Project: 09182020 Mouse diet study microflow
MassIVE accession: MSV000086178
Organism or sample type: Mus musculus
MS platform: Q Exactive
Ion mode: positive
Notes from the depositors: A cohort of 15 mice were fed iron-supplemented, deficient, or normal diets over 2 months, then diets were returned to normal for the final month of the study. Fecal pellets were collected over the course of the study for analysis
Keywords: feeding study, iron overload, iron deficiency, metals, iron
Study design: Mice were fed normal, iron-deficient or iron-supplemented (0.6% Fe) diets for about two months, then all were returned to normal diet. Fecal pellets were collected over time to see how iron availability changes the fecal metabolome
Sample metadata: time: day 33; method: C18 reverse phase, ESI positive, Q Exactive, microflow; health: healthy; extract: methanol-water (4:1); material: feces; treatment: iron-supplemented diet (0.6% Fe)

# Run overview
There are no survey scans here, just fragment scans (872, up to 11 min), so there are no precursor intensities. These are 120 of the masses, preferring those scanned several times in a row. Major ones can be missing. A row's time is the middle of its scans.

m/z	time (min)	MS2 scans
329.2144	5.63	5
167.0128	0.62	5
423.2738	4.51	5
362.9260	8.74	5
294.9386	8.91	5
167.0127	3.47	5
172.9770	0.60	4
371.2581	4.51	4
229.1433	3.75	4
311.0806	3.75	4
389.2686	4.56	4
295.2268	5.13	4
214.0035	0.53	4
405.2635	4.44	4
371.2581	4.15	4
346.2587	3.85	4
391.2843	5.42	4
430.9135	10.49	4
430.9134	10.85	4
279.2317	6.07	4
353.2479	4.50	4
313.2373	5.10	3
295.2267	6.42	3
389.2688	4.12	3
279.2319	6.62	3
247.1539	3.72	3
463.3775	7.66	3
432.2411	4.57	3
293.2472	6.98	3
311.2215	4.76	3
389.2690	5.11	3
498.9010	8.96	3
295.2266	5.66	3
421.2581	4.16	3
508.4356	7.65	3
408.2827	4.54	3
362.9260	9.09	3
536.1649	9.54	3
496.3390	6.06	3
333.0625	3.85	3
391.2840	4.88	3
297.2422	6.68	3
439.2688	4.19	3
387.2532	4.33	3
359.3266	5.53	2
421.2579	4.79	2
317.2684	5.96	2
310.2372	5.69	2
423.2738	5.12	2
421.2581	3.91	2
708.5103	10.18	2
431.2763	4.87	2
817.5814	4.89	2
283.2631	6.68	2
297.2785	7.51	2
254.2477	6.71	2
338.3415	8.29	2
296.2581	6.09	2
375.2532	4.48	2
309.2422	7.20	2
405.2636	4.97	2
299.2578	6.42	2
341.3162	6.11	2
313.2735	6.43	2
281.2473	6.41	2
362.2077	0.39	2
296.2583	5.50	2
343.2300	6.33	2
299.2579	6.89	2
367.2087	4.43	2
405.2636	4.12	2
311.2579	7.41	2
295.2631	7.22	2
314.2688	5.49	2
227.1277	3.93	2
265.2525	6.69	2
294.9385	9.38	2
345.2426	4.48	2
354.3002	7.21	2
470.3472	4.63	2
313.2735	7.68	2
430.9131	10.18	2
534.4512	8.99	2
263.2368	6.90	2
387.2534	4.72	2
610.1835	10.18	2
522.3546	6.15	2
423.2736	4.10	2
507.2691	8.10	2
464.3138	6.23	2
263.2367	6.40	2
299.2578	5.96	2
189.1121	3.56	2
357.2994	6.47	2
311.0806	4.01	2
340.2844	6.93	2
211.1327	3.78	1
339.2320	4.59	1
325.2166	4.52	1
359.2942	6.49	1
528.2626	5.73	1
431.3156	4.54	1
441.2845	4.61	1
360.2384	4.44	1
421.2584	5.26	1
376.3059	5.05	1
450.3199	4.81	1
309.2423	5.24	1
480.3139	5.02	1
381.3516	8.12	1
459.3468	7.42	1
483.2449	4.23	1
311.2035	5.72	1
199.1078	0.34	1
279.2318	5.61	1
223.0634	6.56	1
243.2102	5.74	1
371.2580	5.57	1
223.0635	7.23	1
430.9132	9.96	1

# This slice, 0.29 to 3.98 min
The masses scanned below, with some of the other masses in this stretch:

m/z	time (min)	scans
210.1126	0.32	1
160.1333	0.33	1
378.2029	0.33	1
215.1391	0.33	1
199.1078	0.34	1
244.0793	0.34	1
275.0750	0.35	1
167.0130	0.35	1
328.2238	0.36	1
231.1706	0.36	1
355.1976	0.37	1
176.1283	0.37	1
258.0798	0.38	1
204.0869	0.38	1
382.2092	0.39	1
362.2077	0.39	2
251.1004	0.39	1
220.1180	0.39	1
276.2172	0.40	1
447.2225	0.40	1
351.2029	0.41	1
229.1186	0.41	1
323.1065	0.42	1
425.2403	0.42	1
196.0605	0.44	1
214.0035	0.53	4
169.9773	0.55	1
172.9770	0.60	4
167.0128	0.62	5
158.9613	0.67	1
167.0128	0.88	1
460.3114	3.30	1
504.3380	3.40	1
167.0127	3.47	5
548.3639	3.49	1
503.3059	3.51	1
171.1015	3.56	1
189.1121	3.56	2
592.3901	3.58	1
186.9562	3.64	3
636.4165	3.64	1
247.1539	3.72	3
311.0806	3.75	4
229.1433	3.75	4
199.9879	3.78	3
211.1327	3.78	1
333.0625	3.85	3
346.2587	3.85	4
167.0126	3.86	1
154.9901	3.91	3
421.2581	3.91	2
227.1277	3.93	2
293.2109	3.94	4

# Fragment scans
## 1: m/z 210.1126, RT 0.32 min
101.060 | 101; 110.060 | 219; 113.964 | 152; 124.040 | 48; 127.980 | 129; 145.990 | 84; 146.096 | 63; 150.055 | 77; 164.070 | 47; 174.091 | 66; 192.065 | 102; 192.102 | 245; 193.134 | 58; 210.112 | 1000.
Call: Likely formula C11H15NO3 ([M+H]+, ion C11H16NO3+).
Candidates for C11H15NO3 [M+H]+, with the chance of each:
- 8% 5-(4-hydroxyanilino)pentanoic acid, O=C(O)CCCCNc1ccc(O)cc1 (in silico)
- 5% 5-hydroxy-N-(2-hydroxyphenyl)pentanamide, O=C(CCCCO)Nc1ccccc1O
- 87% other
Annotated peaks:
- m/z 101.060 C5H9O2+
- m/z 110.060 C6H8NO+
- m/z 124.040 C6H6NO2+
- m/z 146.096 C10H12N+
- m/z 150.055 C8H8NO2+
- m/z 164.070 C9H10NO2+
- m/z 174.091 C11H12NO+
- m/z 192.102 C11H14NO2+
- m/z 210.112 C11H16NO3+ precursor

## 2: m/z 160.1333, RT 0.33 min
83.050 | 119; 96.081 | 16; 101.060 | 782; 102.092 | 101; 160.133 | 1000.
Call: Composition C8H18NO2+; not identified further.
Annotated peaks:
- m/z 83.050 C5H7O+
- m/z 101.060 C5H9O2+
- m/z 102.092 C5H12NO+
- m/z 160.133 C8H18NO2+ precursor

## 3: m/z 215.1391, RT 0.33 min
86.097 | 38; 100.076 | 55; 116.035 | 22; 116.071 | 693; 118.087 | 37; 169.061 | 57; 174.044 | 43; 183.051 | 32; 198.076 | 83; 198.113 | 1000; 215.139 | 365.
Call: Likely formula C10H18N2O3 ([M+H]+, ion C10H19N2O3+).
Annotated peaks:
- m/z 100.076 C5H10NO+
- m/z 116.071 C5H10NO2+
- m/z 198.113 C10H16NO3+
- m/z 215.139 C10H19N2O3+ precursor

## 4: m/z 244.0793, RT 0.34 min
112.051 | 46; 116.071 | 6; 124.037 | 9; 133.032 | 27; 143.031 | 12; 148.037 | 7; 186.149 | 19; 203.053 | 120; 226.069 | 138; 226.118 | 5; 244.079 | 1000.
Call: Likely formula C8H15NO6 ([M+Na]+, ion C8H15NNaO6+).
Candidates for C8H15NO6 [M+Na]+, with the chance of each:
- 23% N-Acetyl-D-Mannosamine, CC(=O)NC(C=O)C(O)C(O)C(O)CO
- 5% N-acetylglucosamine, CC(=O)NC1C(O)OC(CO)C(O)C1O
- 72% other
Annotated peaks:
- m/z 116.071 C5H10NO2+
- m/z 124.037 C4H7NNaO2+
- m/z 143.031 C4H8NaO4+
- m/z 203.053 C6H12NaO6+
- m/z 226.069 C8H13NNaO5+
- m/z 244.079 C8H15NNaO6+ precursor

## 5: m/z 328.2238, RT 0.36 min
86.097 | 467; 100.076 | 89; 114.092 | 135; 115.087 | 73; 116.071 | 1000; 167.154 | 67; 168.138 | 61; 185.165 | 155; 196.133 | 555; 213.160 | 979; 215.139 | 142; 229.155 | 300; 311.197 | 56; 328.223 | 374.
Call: Likely formula C16H29N3O4 ([M+H]+, ion C16H30N3O4+). Likely class: Carboxylic acids and derivatives.
Candidates for C16H29N3O4 [M+H]+, with the chance of each:
- 15% Val-Leu-Pro, CC(C)CC(NC(=O)C(N)C(C)C)C(=O)N1CCCC1C(=O)O
- 10% Val-Ile-Pro, CCC(C)C(NC(=O)C(N)C(C)C)C(=O)N1CCCC1C(=O)O
- 5% Ile-Val-Pro, CCC(C)C(N)C(=O)NC(C(=O)N1CCCC1C(=O)O)C(C)C
- 5% Leu-Val-Pro, CC(C)CC(N)C(=O)NC(C(=O)N1CCCC1C(=O)O)C(C)C
- 65% other
Annotated peaks:
- m/z 86.097 C5H12N+
- m/z 100.076 C5H10NO+
- m/z 114.092 C6H12NO+
- m/z 115.087 C5H11N2O+
- m/z 116.071 C5H10NO2+
- m/z 167.154 C10H19N2+
- m/z 168.138 C10H18NO+
- m/z 185.165 C10H21N2O+
- m/z 196.133 C11H18NO2+
- m/z 213.160 C11H21N2O2+
- m/z 215.139 C10H19N2O3+
- m/z 229.155 C11H21N2O3+
- m/z 311.197 C16H27N2O4+
- m/z 328.223 C16H30N3O4+ precursor

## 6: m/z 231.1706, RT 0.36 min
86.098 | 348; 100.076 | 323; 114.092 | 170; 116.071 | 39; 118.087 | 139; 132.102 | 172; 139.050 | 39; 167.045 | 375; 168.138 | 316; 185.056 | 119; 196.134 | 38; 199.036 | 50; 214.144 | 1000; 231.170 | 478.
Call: Likely formula C11H22N2O3 ([M+H]+, ion C11H23N2O3+).
Candidates for C11H22N2O3 [M+H]+, with the chance of each:
- 39% 2-(5-aminopentanoylamino)-4-methylpentanoic acid, CC(C)CC(NC(=O)CCCCN)C(=O)O
- 61% other
Annotated peaks:
- m/z 100.076 C5H10NO+
- m/z 114.092 C6H12NO+
- m/z 118.087 C5H12NO2+
- m/z 132.102 C6H14NO2+
- m/z 168.138 C10H18NO+
- m/z 214.144 C11H20NO3+
- m/z 231.170 C11H23N2O3+ precursor

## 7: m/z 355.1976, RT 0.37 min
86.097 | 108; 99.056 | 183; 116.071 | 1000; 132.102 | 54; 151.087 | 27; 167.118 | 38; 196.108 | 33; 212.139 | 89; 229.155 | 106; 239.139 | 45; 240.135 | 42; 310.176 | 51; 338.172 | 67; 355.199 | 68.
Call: Ion formula probably C16H27N4O5+.
Annotated peaks:
- m/z 86.097 C5H12N+
- m/z 99.056 C4H7N2O+
- m/z 116.071 C5H10NO2+
- m/z 132.102 C6H14NO2+
- m/z 212.139 C10H18N3O2+
- m/z 229.155 C11H21N2O3+
- m/z 239.139 C12H19N2O3+
- m/z 240.135 C11H18N3O3+
- m/z 338.172 C16H24N3O5+
- m/z 355.199 C16H27N4O5+ precursor

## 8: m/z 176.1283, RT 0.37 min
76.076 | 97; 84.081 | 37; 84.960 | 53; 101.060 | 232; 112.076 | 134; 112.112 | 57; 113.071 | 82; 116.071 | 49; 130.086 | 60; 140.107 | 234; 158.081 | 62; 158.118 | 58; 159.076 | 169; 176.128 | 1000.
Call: Likely formula C8H17NO3 ([M+H]+, ion C8H18NO3+).
Candidates for C8H17NO3 [M+H]+, with the chance of each:
- 15% 5-(3-hydroxypropylamino)pentanoic acid, O=C(O)CCCCNCCCO
- 85% other
Annotated peaks:
- m/z 76.076 C3H10NO+
- m/z 84.081 C5H10N+
- m/z 101.060 C5H9O2+
- m/z 112.076 C6H10NO+
- m/z 112.112 C7H14N+
- m/z 116.071 C5H10NO2+
- m/z 130.086 C6H12NO2+
- m/z 140.107 C8H14NO+
- m/z 158.118 C8H16NO2+
- m/z 176.128 C8H18NO3+ precursor

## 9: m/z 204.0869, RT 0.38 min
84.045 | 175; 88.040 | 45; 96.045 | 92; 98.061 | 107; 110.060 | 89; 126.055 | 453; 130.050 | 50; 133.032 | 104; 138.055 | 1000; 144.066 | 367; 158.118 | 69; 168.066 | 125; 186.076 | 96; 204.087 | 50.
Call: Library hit: N-acetylglucosamine; C8H15NO6; [M+H-H2O]+; CC(O)=NC1C(O)OC(CO)C(O)C1O. Alternative with the same formula: N-Acetyl-D-Mannosamine (CC(=O)NC(C=O)C(O)C(O)C(O)CO).
Annotated peaks:
- m/z 84.045 C4H6NO+
- m/z 96.045 C5H6NO+
- m/z 98.061 C5H8NO+
- m/z 126.055 C6H8NO2+
- m/z 138.055 C7H8NO2+
- m/z 144.066 C6H10NO3+
- m/z 168.066 C8H10NO3+
- m/z 186.076 C8H12NO4+
- m/z 204.087 C8H14NO5+ precursor

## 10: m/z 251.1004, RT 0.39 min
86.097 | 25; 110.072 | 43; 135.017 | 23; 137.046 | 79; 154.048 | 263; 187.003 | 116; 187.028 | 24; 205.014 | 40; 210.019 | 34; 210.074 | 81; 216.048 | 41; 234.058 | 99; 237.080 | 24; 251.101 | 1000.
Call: Likely formula C10H16N2O4 ([M+Na]+, ion C10H16N2NaO4+). Likely class: Carboxylic acids and derivatives. This ion alone may not settle the call.
Annotated peaks:
- m/z 86.097 C5H12N+
- m/z 135.017 C4H4N2NaO2+
- m/z 154.048 C5H9NNaO3+
- m/z 210.074 C8H13NNaO4+
- m/z 251.101 C10H16N2NaO4+ precursor

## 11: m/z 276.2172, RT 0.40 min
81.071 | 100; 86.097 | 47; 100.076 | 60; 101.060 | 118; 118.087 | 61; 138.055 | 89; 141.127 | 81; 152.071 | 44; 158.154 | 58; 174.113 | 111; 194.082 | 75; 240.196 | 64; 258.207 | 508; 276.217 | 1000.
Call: Likely formula C14H29NO4 ([M+H]+, ion C14H30NO4+).
Annotated peaks:
- m/z 81.071 C6H9+
- m/z 86.097 C5H12N+
- m/z 100.076 C5H10NO+
- m/z 101.060 C5H9O2+
- m/z 118.087 C5H12NO2+
- m/z 141.127 C9H17O+
- m/z 158.154 C9H20NO+
- m/z 174.113 C8H16NO3+
- m/z 240.196 C14H26NO2+
- m/z 258.207 C14H28NO3+
- m/z 276.217 C14H30NO4+ precursor

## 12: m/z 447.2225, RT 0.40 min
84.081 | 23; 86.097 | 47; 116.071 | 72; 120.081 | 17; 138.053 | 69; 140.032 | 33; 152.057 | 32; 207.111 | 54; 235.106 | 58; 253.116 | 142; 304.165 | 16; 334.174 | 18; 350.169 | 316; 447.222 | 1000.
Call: Likely formula C20H32N4O6 ([M+Na]+, ion C20H32N4NaO6+).
Annotated peaks:
- m/z 84.081 C5H10N+
- m/z 86.097 C5H12N+
- m/z 116.071 C5H10NO2+
- m/z 120.081 C8H10N+
- m/z 138.053 C5H9NNaO2+
- m/z 140.032 C4H7NNaO3+
- m/z 152.057 C4H10NO5+
- m/z 207.111 C9H16N2NaO2+
- m/z 235.106 C10H16N2NaO3+
- m/z 304.165 C14H23N3NaO3+
- m/z 334.174 C15H25N3NaO4+
- m/z 350.169 C15H25N3NaO5+
- m/z 447.222 C20H32N4NaO6+ precursor

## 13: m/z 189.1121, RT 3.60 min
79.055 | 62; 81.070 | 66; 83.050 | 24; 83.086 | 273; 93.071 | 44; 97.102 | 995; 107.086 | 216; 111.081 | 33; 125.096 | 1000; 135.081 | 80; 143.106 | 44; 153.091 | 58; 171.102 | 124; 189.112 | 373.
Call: Level 2: Azelaic acid | C9H16O4 | [M+H]+ | O=C(O)CCCCCCCC(=O)O.
Annotated peaks:
- m/z 79.055 C6H7+
- m/z 81.070 C6H9+
- m/z 83.050 C5H7O+
- m/z 83.086 C6H11+
- m/z 93.071 C7H9+
- m/z 97.102 C7H13+
- m/z 107.086 C8H11+
- m/z 111.081 C7H11O+
- m/z 125.096 C8H13O+
- m/z 135.081 C9H11O+
- m/z 143.106 C8H15O2+
- m/z 153.091 C9H13O2+
- m/z 171.102 C9H15O3+
- m/z 189.112 C9H17O4+ precursor

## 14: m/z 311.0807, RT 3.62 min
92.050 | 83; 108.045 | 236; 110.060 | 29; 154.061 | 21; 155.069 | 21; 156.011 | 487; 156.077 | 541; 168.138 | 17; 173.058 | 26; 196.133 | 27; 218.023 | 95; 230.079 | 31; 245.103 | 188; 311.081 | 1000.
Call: C12H14N4O4S, seen as [M+H]+. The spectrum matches Sulfadimethoxine, S(=O)(=O)(Nc1cc(OC)nc(OC)n1)c1ccc(N)cc1 (MSI level 2).
Annotated peaks:
- m/z 92.050 C6H6N+
- m/z 108.045 C6H6NO+
- m/z 110.060 C6H8NO+
- m/z 154.061 C6H8N3O2+
- m/z 156.011 C6H6NO2S+
- m/z 156.077 C6H10N3O2+
- m/z 218.023 C6H8N3O4S+
- m/z 245.103 C12H13N4O2+
- m/z 311.081 C12H15N4O4S+ precursor

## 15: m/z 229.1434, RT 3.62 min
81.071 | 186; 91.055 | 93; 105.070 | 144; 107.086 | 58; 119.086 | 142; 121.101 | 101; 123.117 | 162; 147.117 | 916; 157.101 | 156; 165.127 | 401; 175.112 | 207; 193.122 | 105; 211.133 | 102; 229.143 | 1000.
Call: C12H20O4, [M+H]+: FA 12:2;O2 or an isomer (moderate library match).
Annotated peaks:
- m/z 81.071 C6H9+
- m/z 91.055 C7H7+
- m/z 105.070 C8H9+
- m/z 107.086 C8H11+
- m/z 119.086 C9H11+
- m/z 123.117 C9H15+
- m/z 147.117 C11H15+
- m/z 157.101 C12H13+
- m/z 165.127 C11H17O+
- m/z 175.112 C12H15O+
- m/z 193.122 C12H17O2+
- m/z 229.143 C12H21O4+ precursor

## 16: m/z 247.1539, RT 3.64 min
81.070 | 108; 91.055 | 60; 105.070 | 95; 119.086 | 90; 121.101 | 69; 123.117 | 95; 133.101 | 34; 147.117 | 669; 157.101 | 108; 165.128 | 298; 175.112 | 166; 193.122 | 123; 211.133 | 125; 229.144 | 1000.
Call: Likely formula C12H22O5 ([M+H]+, ion C12H23O5+).
Candidates for C12H22O5 [M+H]+, with the chance of each:
- 43% 3-hydroxydodecanedioic acid, O=C(O)CCCCCCCCC(O)CC(=O)O
- 8% 6-hydroxydodecanedioic acid, O=C(O)CCCCCC(O)CCCCC(=O)O
- 5% 5-hydroxydodecanedioic acid, O=C(O)CCCCCCC(O)CCCC(=O)O
- 44% other
Annotated peaks:
- m/z 81.070 C6H9+
- m/z 91.055 C7H7+
- m/z 105.070 C8H9+
- m/z 119.086 C9H11+
- m/z 123.117 C9H15+
- m/z 147.117 C11H15+
- m/z 157.101 C12H13+
- m/z 165.128 C11H17O+
- m/z 175.112 C12H15O+
- m/z 193.122 C12H17O2+
- m/z 211.133 C12H19O3+
- m/z 229.144 C12H21O4+

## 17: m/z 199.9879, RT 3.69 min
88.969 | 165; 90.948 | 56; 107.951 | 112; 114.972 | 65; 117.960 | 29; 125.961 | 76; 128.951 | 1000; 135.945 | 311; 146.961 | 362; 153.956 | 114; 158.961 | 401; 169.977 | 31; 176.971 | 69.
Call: Reads as inorganic or metal-containing ion.

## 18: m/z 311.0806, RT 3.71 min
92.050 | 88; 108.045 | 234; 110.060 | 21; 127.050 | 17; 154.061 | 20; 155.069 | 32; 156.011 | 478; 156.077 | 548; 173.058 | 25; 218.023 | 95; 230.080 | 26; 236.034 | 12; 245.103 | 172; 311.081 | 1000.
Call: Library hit: Sulfadimethoxine; C12H14N4O4S; [M+H]+; N(c1cc(OC)nc(OC)n1)S(=O)(=O)c1ccc(N)cc1.
Annotated peaks:
- m/z 92.050 C6H6N+
- m/z 108.045 C6H6NO+
- m/z 110.060 C6H8NO+
- m/z 127.050 C5H7N2O2+
- m/z 154.061 C6H8N3O2+
- m/z 156.011 C6H6NO2S+
- m/z 156.077 C6H10N3O2+
- m/z 218.023 C6H8N3O4S+
- m/z 245.103 C12H13N4O2+
- m/z 311.081 C12H15N4O4S+ precursor

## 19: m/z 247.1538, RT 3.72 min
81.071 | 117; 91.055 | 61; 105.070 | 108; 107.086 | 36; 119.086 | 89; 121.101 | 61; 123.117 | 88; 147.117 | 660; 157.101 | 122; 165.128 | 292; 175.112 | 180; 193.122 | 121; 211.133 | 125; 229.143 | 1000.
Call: Likely formula C12H22O5 ([M+H]+, ion C12H23O5+).
Candidates for C12H22O5 [M+H]+, with the chance of each:
- 43% 3-hydroxydodecanedioic acid, O=C(O)CCCCCCCCC(O)CC(=O)O
- 8% 6-hydroxydodecanedioic acid, O=C(O)CCCCCC(O)CCCCC(=O)O
- 5% 5-hydroxydodecanedioic acid, O=C(O)CCCCCCC(O)CCCC(=O)O
- 44% other
Annotated peaks:
- m/z 81.071 C6H9+
- m/z 91.055 C7H7+
- m/z 105.070 C8H9+
- m/z 119.086 C9H11+
- m/z 123.117 C9H15+
- m/z 147.117 C11H15+
- m/z 157.101 C12H13+
- m/z 165.128 C11H17O+
- m/z 175.112 C12H15O+
- m/z 193.122 C12H17O2+
- m/z 211.133 C12H19O3+
- m/z 229.143 C12H21O4+

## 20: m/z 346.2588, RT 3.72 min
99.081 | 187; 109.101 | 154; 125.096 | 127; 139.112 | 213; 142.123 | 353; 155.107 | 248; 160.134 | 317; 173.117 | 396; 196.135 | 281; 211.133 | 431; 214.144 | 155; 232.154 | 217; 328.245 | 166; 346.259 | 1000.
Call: Likely formula C18H35NO5 ([M+H]+, ion C18H36NO5+).
Annotated peaks:
- m/z 99.081 C6H11O+
- m/z 109.101 C8H13+
- m/z 125.096 C8H13O+
- m/z 139.112 C9H15O+
- m/z 142.123 C8H16NO+
- m/z 155.107 C9H15O2+
- m/z 160.134 C8H18NO2+
- m/z 173.117 C9H17O3+
- m/z 214.144 C11H20NO3+
- m/z 232.154 C11H22NO4+
- m/z 346.259 C18H36NO5+ precursor

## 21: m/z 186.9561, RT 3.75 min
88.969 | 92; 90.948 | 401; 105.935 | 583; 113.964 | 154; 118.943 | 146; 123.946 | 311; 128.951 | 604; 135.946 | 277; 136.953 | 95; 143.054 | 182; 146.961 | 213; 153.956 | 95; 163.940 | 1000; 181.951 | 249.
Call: Reads as inorganic or metal-containing ion.

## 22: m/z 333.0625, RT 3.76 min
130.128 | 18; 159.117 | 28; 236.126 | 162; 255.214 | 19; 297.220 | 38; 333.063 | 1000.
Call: Composition C12H14N4NaO4S+; not identified further. This ion alone may not settle the call.

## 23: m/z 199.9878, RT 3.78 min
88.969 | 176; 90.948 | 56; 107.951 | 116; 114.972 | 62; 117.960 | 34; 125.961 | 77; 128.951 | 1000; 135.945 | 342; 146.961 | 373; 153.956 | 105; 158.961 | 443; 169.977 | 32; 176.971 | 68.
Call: Reads as inorganic or metal-containing ion.

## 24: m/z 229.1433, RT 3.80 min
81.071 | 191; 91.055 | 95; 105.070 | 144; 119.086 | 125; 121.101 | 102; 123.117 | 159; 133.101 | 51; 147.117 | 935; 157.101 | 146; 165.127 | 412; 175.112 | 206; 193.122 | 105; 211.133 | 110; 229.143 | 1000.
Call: Elutes with scan 16, and together they fit one molecule, C12H22O5, as [M+H]+ there and [M+H-H2O]+ here. Going by this scan only: [M+H]+ of C12H20O4. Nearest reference: FA 12:2;O2; the fit is partial.
Annotated peaks:
- m/z 81.071 C6H9+
- m/z 91.055 C7H7+
- m/z 105.070 C8H9+
- m/z 119.086 C9H11+
- m/z 123.117 C9H15+
- m/z 147.117 C11H15+
- m/z 157.101 C12H13+
- m/z 165.127 C11H17O+
- m/z 175.112 C12H15O+
- m/z 193.122 C12H17O2+
- m/z 229.143 C12H21O4+ precursor

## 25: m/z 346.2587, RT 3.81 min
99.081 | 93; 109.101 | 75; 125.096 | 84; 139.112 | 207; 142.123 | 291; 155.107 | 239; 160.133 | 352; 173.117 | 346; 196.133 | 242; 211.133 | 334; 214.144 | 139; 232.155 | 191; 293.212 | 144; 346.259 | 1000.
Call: Likely formula C18H35NO5 ([M+H]+, ion C18H36NO5+).
Annotated peaks:
- m/z 99.081 C6H11O+
- m/z 109.101 C8H13+
- m/z 125.096 C8H13O+
- m/z 139.112 C9H15O+
- m/z 142.123 C8H16NO+
- m/z 155.107 C9H15O2+
- m/z 160.133 C8H18NO2+
- m/z 173.117 C9H17O3+
- m/z 214.144 C11H20NO3+
- m/z 232.155 C11H22NO4+
- m/z 293.212 C18H29O3+
- m/z 346.259 C18H36NO5+ precursor

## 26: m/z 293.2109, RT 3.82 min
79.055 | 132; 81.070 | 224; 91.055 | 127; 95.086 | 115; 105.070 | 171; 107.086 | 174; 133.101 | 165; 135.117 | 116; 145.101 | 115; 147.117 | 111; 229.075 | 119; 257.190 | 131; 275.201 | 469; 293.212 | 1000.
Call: Composition C18H29O3+; not identified further. Likely class: Fatty Acyls.
Annotated peaks:
- m/z 79.055 C6H7+
- m/z 81.070 C6H9+
- m/z 91.055 C7H7+
- m/z 95.086 C7H11+
- m/z 105.070 C8H9+
- m/z 107.086 C8H11+
- m/z 145.101 C11H13+
- m/z 147.117 C11H15+
- m/z 257.190 C18H25O+
- m/z 275.201 C18H27O2+
- m/z 293.212 C18H29O3+ precursor

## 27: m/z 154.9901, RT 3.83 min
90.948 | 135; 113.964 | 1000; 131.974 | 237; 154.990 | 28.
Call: Reads as inorganic or metal-containing ion.

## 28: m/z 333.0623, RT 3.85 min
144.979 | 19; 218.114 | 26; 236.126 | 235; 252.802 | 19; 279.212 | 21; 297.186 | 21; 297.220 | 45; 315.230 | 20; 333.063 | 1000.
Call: Composition C12H14N4NaO4S+; not identified further. This ion alone may not settle the call.

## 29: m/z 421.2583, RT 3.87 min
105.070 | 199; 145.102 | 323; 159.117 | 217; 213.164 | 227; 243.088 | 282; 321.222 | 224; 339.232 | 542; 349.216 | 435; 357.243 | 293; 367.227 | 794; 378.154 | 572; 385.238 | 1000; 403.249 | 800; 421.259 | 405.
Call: Composition C24H37O6+; not identified further. Likely class: Steroids and steroid derivatives.
Annotated peaks:
- m/z 105.070 C8H9+
- m/z 145.102 C11H13+
- m/z 159.117 C12H15+
- m/z 213.164 C16H21+
- m/z 243.088 C11H15O6+
- m/z 321.222 C23H29O+
- m/z 339.232 C23H31O2+
- m/z 349.216 C24H29O2+
- m/z 357.243 C23H33O3+
- m/z 367.227 C24H31O3+
- m/z 385.238 C24H33O4+
- m/z 403.249 C24H35O5+
- m/z 421.259 C24H37O6+ precursor

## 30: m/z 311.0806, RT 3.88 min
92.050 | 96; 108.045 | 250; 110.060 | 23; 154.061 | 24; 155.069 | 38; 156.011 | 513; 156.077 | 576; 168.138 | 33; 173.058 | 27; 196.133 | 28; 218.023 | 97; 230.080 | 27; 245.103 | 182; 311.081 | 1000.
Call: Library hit: Sulfadimethoxine; C12H14N4O4S; [M+H]+; COc1cc(NS(=O)(=O)c2ccc(N)cc2)nc(OC)n1.
Annotated peaks:
- m/z 92.050 C6H6N+
- m/z 108.045 C6H6NO+
- m/z 110.060 C6H8NO+
- m/z 154.061 C6H8N3O2+
- m/z 156.011 C6H6NO2S+
- m/z 156.077 C6H10N3O2+
- m/z 218.023 C6H8N3O4S+
- m/z 245.103 C12H13N4O2+
- m/z 311.081 C12H15N4O4S+ precursor

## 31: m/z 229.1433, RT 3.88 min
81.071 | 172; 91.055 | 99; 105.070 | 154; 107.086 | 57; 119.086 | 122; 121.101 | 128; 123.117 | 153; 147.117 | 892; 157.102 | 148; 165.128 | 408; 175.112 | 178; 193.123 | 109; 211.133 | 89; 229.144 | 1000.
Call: This mass peaks at the same time as that of scan 16, and the two masses fit one molecule, C12H22O5, as [M+H]+ there and [M+H-H2O]+ here. Without that clue: C12H20O4, [M+H]+: FA 12:2;O2 or an isomer (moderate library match).
Annotated peaks:
- m/z 81.071 C6H9+
- m/z 91.055 C7H7+
- m/z 105.070 C8H9+
- m/z 107.086 C8H11+
- m/z 119.086 C9H11+
- m/z 123.117 C9H15+
- m/z 147.117 C11H15+
- m/z 157.102 C12H13+
- m/z 165.128 C11H17O+
- m/z 175.112 C12H15O+
- m/z 193.123 C12H17O2+
- m/z 229.144 C12H21O4+ precursor

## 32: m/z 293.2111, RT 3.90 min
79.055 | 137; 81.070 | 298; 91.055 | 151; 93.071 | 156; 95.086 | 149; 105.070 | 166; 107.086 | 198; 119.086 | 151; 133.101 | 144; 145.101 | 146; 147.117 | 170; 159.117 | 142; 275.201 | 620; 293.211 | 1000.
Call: Composition C18H29O3+; not identified further. Likely class: Fatty Acyls.
Annotated peaks:
- m/z 79.055 C6H7+
- m/z 81.070 C6H9+
- m/z 91.055 C7H7+
- m/z 93.071 C7H9+
- m/z 95.086 C7H11+
- m/z 105.070 C8H9+
- m/z 107.086 C8H11+
- m/z 119.086 C9H11+
- m/z 145.101 C11H13+
- m/z 147.117 C11H15+
- m/z 159.117 C12H15+
- m/z 275.201 C18H27O2+
- m/z 293.211 C18H29O3+ precursor

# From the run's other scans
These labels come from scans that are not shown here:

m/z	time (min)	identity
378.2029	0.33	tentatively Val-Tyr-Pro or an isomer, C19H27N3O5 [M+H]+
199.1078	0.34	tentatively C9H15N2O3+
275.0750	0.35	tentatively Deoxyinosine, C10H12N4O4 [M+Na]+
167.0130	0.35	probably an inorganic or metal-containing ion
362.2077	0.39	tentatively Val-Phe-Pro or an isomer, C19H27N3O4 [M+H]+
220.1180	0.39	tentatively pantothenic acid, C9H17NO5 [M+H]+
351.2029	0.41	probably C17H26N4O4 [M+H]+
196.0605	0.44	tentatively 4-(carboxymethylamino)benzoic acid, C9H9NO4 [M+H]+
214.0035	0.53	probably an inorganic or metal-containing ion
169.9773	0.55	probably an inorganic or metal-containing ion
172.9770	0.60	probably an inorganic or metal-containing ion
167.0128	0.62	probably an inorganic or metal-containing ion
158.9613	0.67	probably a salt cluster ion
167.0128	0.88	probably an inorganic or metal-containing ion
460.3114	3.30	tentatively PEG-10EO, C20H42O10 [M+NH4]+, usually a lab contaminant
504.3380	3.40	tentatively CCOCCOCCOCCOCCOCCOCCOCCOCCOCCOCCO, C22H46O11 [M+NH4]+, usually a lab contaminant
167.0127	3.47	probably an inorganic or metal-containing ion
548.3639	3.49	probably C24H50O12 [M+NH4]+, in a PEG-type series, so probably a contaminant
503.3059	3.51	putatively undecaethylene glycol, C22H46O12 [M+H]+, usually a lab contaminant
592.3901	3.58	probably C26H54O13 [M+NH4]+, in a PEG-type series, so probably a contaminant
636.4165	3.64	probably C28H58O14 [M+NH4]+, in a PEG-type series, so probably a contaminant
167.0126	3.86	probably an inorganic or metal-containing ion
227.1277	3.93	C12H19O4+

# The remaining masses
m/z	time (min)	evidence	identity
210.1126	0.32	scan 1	probably C11H15NO3 [M+H]+
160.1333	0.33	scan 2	C8H18NO2+
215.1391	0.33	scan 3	probably C10H18N2O3 [M+H]+
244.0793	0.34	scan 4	probably C8H15NO6 [M+Na]+
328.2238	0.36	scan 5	probably C16H29N3O4 [M+H]+
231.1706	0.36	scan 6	probably C11H22N2O3 [M+H]+
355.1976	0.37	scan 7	tentatively C16H27N4O5+
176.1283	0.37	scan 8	probably C8H17NO3 [M+H]+
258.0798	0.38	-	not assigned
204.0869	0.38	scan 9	putatively N-acetylglucosamine or an isomer, C8H15NO6 [M+H-H2O]+
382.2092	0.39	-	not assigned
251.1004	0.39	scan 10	probably C10H16N2O4 [M+Na]+
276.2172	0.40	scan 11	probably C14H29NO4 [M+H]+
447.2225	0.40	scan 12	probably C20H32N4O6 [M+Na]+
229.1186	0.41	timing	probably [M+H]+ of the molecule that gives 251.1004 (C10H16N2O4)
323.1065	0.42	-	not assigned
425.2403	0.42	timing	probably [M+H]+ of the molecule that gives 447.2225 (C20H32N4O6)
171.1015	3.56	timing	probably [M+H-H2O]+ of the molecule that gives 189.1121 (putatively Azelaic acid)
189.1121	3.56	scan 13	putatively Azelaic acid, C9H16O4 [M+H]+
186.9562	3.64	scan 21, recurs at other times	probably an inorganic or metal-containing ion (perhaps background, or a peak's tail)
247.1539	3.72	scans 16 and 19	probably C12H22O5 [M+H]+
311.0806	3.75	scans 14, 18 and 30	putatively Sulfadimethoxine, C12H14N4O4S [M+H]+, often an added standard
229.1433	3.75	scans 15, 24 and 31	tentatively FA 12:2;O2 or an isomer, C12H20O4 [M+H]+
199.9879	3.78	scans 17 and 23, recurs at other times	probably an inorganic or metal-containing ion (perhaps background, or a peak's tail)
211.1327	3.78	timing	probably [M+H-H2O]+ of the molecule that gives 229.1433 (tentatively FA 12:2;O2 or an isomer)
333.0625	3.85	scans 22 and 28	probably C12H14N4NaO4S+
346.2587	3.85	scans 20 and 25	probably C18H35NO5 [M+H]+
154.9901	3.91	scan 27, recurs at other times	probably an inorganic or metal-containing ion (perhaps background, or a peak's tail)
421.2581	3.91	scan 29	C24H37O6+
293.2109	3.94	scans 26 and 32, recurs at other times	C18H29O3+ (perhaps background, or a peak's tail)

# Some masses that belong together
- At 0.39 min, 2 masses probably come from one molecule, C10H16N2O4: 251.1004 [M+Na]+ and 229.1186 [M+H]+.
- At 0.40 min, 2 masses probably come from one molecule, C20H32N4O6: 447.2225 [M+Na]+ and 425.2403 [M+H]+.
- At 3.56 min, 2 masses probably come from one molecule, putatively Azelaic acid (C9H16O4): 189.1121 [M+H]+ and 171.1015 [M+H-H2O]+.
- At 3.75 min, 2 masses probably come from one molecule, tentatively FA 12:2;O2 or an isomer (C12H20O4): 229.1433 [M+H]+ and 211.1327 [M+H-H2O]+.